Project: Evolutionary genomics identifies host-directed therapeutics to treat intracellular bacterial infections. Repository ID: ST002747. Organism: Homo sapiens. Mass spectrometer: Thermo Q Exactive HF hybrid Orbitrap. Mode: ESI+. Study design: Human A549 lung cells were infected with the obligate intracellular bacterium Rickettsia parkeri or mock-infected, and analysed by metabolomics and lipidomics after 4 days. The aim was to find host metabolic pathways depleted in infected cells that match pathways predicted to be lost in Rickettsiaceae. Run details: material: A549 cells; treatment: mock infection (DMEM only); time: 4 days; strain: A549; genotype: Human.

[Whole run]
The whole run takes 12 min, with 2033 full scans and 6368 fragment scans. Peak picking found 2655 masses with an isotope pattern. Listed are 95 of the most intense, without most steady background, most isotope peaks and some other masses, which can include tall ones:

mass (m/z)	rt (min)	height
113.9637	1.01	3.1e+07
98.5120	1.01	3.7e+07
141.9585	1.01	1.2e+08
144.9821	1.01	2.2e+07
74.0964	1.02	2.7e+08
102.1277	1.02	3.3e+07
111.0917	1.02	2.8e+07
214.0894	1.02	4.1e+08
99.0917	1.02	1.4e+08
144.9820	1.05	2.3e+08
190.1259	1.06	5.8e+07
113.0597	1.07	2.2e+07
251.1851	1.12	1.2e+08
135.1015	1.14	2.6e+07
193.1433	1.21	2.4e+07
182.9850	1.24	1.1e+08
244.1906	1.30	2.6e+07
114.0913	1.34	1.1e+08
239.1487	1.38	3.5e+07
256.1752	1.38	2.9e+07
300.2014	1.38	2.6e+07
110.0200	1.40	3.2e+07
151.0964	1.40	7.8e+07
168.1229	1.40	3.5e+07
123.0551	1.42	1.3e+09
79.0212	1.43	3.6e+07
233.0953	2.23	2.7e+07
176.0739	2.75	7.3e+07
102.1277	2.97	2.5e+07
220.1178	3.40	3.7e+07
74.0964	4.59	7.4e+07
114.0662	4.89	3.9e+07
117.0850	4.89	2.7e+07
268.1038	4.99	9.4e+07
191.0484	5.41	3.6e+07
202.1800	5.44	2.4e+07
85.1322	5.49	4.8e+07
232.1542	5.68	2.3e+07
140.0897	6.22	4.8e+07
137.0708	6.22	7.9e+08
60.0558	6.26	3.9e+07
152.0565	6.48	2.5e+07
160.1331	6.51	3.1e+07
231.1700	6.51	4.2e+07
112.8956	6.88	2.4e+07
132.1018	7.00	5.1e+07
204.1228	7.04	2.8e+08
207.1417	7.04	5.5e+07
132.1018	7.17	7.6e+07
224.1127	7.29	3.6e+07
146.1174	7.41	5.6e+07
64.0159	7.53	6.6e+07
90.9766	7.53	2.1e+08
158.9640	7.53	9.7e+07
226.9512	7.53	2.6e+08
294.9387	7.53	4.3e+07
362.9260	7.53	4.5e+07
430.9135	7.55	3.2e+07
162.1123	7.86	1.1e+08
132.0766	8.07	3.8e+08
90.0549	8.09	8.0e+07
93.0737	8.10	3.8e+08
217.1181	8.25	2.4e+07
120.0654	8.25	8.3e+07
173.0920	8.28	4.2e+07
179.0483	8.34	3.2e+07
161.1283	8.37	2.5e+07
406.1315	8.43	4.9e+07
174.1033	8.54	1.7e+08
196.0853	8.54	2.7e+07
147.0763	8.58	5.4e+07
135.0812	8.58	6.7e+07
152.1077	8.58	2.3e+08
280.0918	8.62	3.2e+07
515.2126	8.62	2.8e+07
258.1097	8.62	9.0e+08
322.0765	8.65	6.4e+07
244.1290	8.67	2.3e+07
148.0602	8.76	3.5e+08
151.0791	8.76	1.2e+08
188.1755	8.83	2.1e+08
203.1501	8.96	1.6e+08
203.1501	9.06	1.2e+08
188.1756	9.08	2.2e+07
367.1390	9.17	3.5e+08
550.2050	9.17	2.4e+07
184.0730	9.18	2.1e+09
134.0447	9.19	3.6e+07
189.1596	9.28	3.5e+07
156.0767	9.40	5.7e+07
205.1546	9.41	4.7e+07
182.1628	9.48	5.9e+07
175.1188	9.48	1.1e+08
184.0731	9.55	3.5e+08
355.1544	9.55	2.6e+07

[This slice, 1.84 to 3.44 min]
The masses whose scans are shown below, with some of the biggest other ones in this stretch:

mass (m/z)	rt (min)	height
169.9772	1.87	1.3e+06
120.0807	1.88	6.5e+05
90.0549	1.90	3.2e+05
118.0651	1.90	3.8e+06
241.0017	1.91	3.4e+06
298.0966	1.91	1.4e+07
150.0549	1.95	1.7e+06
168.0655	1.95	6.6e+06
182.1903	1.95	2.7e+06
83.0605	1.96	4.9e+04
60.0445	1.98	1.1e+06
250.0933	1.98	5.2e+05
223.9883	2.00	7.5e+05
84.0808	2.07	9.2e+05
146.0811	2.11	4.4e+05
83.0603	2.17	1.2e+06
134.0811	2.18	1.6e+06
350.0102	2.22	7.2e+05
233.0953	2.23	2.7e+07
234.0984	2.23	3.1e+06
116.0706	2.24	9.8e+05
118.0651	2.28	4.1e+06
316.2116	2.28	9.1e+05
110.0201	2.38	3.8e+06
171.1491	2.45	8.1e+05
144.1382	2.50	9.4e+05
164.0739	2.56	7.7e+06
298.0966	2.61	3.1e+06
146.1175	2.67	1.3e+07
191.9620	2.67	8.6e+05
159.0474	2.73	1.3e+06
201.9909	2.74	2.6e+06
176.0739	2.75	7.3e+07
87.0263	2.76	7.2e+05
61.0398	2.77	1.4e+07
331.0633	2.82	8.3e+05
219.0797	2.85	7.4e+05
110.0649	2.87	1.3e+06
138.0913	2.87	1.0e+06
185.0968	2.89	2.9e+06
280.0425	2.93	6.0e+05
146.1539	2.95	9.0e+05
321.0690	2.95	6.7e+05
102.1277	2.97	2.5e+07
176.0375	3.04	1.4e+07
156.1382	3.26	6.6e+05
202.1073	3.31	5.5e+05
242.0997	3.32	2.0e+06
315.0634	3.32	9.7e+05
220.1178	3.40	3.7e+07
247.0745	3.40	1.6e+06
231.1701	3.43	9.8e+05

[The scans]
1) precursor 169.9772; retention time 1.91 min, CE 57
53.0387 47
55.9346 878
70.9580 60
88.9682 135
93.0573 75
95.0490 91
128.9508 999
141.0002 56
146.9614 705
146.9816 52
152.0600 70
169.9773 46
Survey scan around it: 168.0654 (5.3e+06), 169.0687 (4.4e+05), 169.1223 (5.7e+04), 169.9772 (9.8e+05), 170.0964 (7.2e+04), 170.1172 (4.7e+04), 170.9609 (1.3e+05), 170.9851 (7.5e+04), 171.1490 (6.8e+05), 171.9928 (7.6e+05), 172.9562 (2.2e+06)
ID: Reads as inorganic or metal-containing ion.

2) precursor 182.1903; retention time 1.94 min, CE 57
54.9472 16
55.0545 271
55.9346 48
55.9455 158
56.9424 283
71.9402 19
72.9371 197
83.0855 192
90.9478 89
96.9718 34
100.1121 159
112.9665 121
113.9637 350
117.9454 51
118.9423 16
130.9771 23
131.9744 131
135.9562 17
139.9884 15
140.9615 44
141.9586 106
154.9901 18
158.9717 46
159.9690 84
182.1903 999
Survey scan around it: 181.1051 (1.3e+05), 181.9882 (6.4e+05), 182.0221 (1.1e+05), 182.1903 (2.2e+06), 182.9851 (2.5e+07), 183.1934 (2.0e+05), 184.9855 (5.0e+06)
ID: Composition C12H24N+; not identified further.

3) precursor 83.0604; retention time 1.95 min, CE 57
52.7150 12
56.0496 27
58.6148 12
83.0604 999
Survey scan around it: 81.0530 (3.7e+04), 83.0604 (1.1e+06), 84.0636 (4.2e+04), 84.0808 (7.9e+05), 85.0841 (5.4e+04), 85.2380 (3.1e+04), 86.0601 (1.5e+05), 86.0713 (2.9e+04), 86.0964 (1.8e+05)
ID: Ion C4H7N2+, likely [M+H]+ of C4H6N2; structure open. This scan alone may not settle the call.
Peaks: 56.0496 C3H6N+ loss of HCN | 83.0604 C4H7N2+ (precursor)
Possible structures for C4H6N2 [M+H]+ (probability): Fomepizole, Cc1cn[nH]c1, p=0.31 | 4-methylimidazole, Cc1cnc[nH]1, p=0.05 | N-methylpyrazole, Cn1cccn1, p=0.03 | 5-methyl-1H-pyrazole, Cc1ccn[nH]1, p=0.03 | 1-Methylimidazole, Cn1ccnc1, p=0.03 | other, p=0.55

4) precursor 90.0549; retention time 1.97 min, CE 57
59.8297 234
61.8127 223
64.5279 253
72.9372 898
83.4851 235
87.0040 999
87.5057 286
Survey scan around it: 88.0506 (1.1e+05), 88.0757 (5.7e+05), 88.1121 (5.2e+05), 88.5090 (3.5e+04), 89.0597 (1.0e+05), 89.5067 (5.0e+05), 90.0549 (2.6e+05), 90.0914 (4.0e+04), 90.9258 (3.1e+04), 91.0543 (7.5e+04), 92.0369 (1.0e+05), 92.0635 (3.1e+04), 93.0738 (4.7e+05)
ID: Composition C3H8NO2+; not identified further. This scan alone may not settle the call. Some main peaks are unassigned, so the spectrum may be mixed.

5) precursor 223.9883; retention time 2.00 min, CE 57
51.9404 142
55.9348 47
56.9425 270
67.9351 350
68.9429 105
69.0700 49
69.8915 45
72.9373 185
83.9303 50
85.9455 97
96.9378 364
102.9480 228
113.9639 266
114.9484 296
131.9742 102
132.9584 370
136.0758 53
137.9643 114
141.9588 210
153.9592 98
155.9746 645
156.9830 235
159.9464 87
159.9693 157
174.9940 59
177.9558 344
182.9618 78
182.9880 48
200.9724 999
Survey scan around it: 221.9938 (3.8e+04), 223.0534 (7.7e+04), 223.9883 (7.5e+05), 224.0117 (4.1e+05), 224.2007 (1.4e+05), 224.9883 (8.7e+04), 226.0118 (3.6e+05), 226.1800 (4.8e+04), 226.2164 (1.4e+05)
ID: Reads as inorganic or metal-containing ion.

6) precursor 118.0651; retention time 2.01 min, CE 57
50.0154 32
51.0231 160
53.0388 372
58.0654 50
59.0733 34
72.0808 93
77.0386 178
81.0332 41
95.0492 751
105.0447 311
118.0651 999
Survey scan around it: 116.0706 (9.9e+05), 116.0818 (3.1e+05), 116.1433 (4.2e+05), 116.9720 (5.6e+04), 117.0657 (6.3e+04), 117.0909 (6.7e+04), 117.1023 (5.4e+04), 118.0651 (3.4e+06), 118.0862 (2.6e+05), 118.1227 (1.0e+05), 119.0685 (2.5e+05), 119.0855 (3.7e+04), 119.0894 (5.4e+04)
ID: Composition C8H8N+; not identified further.

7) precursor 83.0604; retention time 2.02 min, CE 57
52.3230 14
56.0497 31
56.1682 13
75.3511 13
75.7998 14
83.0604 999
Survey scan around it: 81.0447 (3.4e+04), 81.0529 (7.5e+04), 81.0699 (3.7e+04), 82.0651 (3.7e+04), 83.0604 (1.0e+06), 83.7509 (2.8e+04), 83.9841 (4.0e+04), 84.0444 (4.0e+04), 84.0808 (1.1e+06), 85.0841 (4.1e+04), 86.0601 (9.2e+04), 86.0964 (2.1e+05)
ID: Composition C4H7N2+; not identified further. This scan alone may not settle the call.

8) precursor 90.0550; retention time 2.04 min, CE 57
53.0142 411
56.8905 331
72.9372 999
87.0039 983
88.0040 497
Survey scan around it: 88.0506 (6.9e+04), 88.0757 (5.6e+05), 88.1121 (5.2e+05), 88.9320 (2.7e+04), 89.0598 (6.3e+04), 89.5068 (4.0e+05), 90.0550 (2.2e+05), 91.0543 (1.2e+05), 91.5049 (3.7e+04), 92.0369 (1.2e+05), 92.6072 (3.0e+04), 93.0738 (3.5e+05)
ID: Composition C3H8NO2+; not identified further. This scan alone may not settle the call. Some main peaks are unassigned, so the spectrum may be mixed.

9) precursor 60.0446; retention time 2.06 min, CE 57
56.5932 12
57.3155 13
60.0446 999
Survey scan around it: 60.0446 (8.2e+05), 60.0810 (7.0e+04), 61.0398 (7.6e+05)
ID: Composition C2H6NO+; not identified further. Possibly formed in the source.

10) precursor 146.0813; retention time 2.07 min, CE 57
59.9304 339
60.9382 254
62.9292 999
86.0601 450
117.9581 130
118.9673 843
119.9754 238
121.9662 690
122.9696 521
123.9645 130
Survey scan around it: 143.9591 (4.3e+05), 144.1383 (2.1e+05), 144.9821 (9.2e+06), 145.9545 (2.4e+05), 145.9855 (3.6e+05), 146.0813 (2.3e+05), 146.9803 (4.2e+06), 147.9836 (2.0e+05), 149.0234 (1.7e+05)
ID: Best ion formula, uncertain: C6H12NO3+. This scan alone may not settle the call. Some main peaks are unassigned, so the spectrum may be mixed. The spectrum may be mixed.

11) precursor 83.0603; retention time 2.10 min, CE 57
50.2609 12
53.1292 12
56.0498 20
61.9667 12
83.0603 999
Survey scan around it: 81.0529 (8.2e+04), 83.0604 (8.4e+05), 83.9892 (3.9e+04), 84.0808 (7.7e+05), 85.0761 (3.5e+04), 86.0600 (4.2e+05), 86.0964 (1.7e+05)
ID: Composition C4H7N2+; not identified further. This scan alone may not settle the call.

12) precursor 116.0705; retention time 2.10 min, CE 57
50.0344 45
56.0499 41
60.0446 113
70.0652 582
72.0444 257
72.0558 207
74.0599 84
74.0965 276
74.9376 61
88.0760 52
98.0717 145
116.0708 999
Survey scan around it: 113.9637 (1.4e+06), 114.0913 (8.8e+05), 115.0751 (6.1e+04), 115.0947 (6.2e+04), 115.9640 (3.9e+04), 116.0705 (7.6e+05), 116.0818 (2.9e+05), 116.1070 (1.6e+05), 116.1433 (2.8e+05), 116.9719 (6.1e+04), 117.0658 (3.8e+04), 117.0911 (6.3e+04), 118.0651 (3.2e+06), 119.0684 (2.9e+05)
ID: [M+H]+ of C5H9NO2, probably Proline, O=C(O)C1CCCN1. The spectrum may be mixed.
Peaks: 56.0499 C3H6N+ loss of C2H4O2 | 60.0446 C2H6NO+ loss of C3H4O | 70.0652 C4H8N+ pyrrolinium (proline/pyrrolidine immonium) | 72.0444 C3H6NO+ loss of C2H4O | 74.0599 C3H8NO+ loss of C2H2O | 88.0760 C4H10NO+ loss of CO | 116.0708 C5H10NO2+ (precursor)
Possible structures for C5H9NO2 [M+H]+ (probability): Proline, O=C(O)C1CCCN1, p=0.74 | other, p=0.26

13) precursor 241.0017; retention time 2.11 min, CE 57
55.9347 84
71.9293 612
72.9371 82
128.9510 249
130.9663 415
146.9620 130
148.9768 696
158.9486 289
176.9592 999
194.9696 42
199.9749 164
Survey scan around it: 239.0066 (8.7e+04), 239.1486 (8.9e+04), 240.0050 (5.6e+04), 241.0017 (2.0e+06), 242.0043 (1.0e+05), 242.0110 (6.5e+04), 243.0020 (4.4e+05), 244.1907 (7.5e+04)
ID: Reads as inorganic or metal-containing ion.

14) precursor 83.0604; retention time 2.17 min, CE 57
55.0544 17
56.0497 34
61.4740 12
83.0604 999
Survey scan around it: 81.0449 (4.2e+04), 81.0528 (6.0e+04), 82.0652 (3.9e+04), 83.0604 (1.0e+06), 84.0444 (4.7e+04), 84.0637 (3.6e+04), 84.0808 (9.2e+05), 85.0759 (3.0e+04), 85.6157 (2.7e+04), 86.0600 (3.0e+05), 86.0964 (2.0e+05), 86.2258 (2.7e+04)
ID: Ion C4H7N2+, likely [M+H]+ of C4H6N2; structure open.
Peaks: 56.0497 C3H6N+ loss of HCN | 83.0604 C4H7N2+ (precursor)
Possible structures for C4H6N2 [M+H]+ (probability): Fomepizole, Cc1cn[nH]c1, p=0.35 | 4-methylimidazole, Cc1cnc[nH]1, p=0.05 | N-methylpyrazole, Cn1cccn1, p=0.04 | 5-methyl-1H-pyrazole, Cc1ccn[nH]1, p=0.03 | 1-Methylimidazole, Cn1ccnc1, p=0.03 | other, p=0.50

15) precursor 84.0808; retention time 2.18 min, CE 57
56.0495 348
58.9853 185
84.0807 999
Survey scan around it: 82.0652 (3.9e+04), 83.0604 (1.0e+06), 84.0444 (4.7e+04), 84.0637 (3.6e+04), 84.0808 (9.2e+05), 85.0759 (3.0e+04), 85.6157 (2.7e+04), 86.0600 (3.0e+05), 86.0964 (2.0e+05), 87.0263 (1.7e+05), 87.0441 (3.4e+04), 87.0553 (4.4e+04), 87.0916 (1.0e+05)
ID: Ion C5H10N+, likely [M+H]+ of C5H9N; structure open. This scan alone may not settle the call.
Peaks: 56.0495 C3H6N+ loss of C2H4 | 84.0807 C5H10N+ (precursor)
Possible structures for C5H9N [M+H]+ (probability): Pentanenitrile, CCCCC#N, p=0.25 | other, p=0.75

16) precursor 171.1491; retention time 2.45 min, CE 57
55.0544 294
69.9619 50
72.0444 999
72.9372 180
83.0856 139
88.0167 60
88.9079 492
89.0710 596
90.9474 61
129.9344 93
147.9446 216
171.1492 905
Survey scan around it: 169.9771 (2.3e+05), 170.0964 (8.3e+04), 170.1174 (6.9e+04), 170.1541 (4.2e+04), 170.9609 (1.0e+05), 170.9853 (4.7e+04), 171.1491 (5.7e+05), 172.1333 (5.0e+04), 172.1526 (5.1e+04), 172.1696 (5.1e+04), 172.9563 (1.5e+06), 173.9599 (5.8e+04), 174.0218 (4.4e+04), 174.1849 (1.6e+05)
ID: [M+H]+ of C9H18N2O, probably 3-Cyclohexyl-1,1-dimethylurea, CN(C)C(=O)NC1CCCCC1.
Peaks: 55.0544 C4H7+ loss of C5H12N2O | 72.0444 C3H6NO+ loss of C6H13N | 83.0856 C6H11+ loss of C3H8N2O | 89.0710 C3H9N2O+ loss of C6H10 | 171.1492 C9H19N2O+ (precursor)
Possible structures for C9H18N2O [M+H]+ (probability): 3-Cyclohexyl-1,1-dimethylurea, CN(C)C(=O)NC1CCCCC1, p=0.70 | other, p=0.30

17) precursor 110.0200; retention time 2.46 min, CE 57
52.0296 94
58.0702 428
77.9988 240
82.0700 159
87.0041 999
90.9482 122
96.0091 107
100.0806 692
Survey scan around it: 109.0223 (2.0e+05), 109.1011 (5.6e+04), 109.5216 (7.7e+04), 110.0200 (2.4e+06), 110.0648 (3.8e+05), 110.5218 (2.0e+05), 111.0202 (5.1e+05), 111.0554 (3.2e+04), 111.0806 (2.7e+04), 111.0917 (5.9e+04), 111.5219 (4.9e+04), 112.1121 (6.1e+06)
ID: Reads as inorganic or metal-containing ion. This scan alone may not settle the call.

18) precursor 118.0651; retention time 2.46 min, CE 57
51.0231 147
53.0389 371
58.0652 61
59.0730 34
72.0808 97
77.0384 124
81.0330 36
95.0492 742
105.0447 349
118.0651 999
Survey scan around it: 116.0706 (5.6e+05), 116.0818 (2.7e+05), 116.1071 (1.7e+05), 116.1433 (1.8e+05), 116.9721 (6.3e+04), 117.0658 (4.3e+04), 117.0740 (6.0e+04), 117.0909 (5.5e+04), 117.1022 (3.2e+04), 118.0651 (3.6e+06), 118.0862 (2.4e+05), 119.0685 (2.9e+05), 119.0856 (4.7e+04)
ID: Composition C8H8N+; not identified further.

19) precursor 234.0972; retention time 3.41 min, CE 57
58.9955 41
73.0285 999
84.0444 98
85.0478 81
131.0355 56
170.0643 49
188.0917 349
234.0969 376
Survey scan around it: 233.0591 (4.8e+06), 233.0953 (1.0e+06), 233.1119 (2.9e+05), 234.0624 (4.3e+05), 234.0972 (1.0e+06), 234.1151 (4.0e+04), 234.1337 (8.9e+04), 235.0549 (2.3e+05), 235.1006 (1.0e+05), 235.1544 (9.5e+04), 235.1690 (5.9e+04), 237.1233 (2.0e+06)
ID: Ion C9H16NO6+, likely [M+H]+ of C9H15NO6; structure open.
Peaks: 73.0285 C3H5O2+ loss of C6H11NO4 | 84.0444 C4H6NO+ loss of C5H10O5 | 188.0917 C8H14NO4+ loss of CH2O2 | 234.0969 C9H16NO6+ (precursor)
Possible structures for C9H15NO6 [M+H]+ (probability): 2-[bis(2-formyloxyethyl)amino]ethyl formate, O=COCCN(CCOC=O)CCOC=O, p=0.14 | 3-[bis(2-carboxyethyl)amino]propanoic acid, O=C(O)CCN(CCC(=O)O)CCC(=O)O, p=0.05 | other, p=0.81

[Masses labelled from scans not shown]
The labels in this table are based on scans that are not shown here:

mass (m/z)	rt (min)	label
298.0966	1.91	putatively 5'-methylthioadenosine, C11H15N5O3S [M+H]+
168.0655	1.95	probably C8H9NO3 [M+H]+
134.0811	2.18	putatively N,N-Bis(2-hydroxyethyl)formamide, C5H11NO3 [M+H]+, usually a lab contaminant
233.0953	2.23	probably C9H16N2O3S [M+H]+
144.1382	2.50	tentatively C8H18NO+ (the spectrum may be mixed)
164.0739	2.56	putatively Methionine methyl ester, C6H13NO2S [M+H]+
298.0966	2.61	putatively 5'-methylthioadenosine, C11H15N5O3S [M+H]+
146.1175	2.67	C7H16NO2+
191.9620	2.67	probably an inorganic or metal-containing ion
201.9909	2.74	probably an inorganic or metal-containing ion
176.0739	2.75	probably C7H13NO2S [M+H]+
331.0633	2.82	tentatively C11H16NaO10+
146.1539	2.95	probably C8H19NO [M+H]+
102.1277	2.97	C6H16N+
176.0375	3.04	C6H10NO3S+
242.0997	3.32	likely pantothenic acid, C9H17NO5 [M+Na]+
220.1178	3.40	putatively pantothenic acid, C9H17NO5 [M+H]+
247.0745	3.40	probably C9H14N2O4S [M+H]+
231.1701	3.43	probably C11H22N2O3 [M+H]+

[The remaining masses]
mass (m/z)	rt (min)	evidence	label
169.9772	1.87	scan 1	probably an inorganic or metal-containing ion
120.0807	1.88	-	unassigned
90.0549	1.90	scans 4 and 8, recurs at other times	probably C3H8NO2+ (the spectrum may be mixed) (perhaps background, or a peak's tail)
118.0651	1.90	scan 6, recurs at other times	probably C8H8N+ (perhaps background, or a peak's tail)
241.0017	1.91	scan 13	probably an inorganic or metal-containing ion
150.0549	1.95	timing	probably [M+H-H2O]+ of the molecule that gives 168.0655 (C8H9NO3)
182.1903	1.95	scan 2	probably C12H24N+
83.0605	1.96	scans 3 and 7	probably C4H6N2 [M+H]+
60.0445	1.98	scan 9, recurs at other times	probably C2H6NO+ (perhaps background, or a peak's tail)
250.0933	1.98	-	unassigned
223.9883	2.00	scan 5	probably an inorganic or metal-containing ion
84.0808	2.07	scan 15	probably C5H9N [M+H]+
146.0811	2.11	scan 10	tentatively C6H12NO3+ (the spectrum may be mixed)
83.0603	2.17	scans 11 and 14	probably C4H6N2 [M+H]+
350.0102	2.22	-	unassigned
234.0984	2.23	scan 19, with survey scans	probably an isotope peak of 233.0953, and not the ion that its scan alone suggests
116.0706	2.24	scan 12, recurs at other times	likely Proline, C5H9NO2 [M+H]+ (the spectrum may be mixed) (perhaps background, or a peak's tail)
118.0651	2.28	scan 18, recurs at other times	probably C8H8N+ (perhaps background, or a peak's tail)
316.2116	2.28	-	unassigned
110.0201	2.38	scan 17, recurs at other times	probably an inorganic or metal-containing ion (perhaps background, or a peak's tail)
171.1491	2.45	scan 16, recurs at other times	likely 3-Cyclohexyl-1,1-dimethylurea, C9H18N2O [M+H]+ (perhaps background, or a peak's tail)
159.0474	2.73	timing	probably [M+H-NH3]+ of the molecule that gives 176.0739 (C7H13NO2S)
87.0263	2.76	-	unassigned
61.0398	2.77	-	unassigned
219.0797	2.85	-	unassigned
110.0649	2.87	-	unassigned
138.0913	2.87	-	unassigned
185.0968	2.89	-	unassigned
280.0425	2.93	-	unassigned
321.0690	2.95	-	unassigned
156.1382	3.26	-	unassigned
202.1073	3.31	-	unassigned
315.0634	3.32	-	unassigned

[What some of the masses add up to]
- At 1.95 min, 2 masses probably come from one molecule, C8H9NO3: 168.0655 [M+H]+ and 150.0549 [M+H-H2O]+.
- At 2.75 min, 2 masses probably come from one molecule, C7H13NO2S: 176.0739 [M+H]+ and 159.0474 [M+H-NH3]+.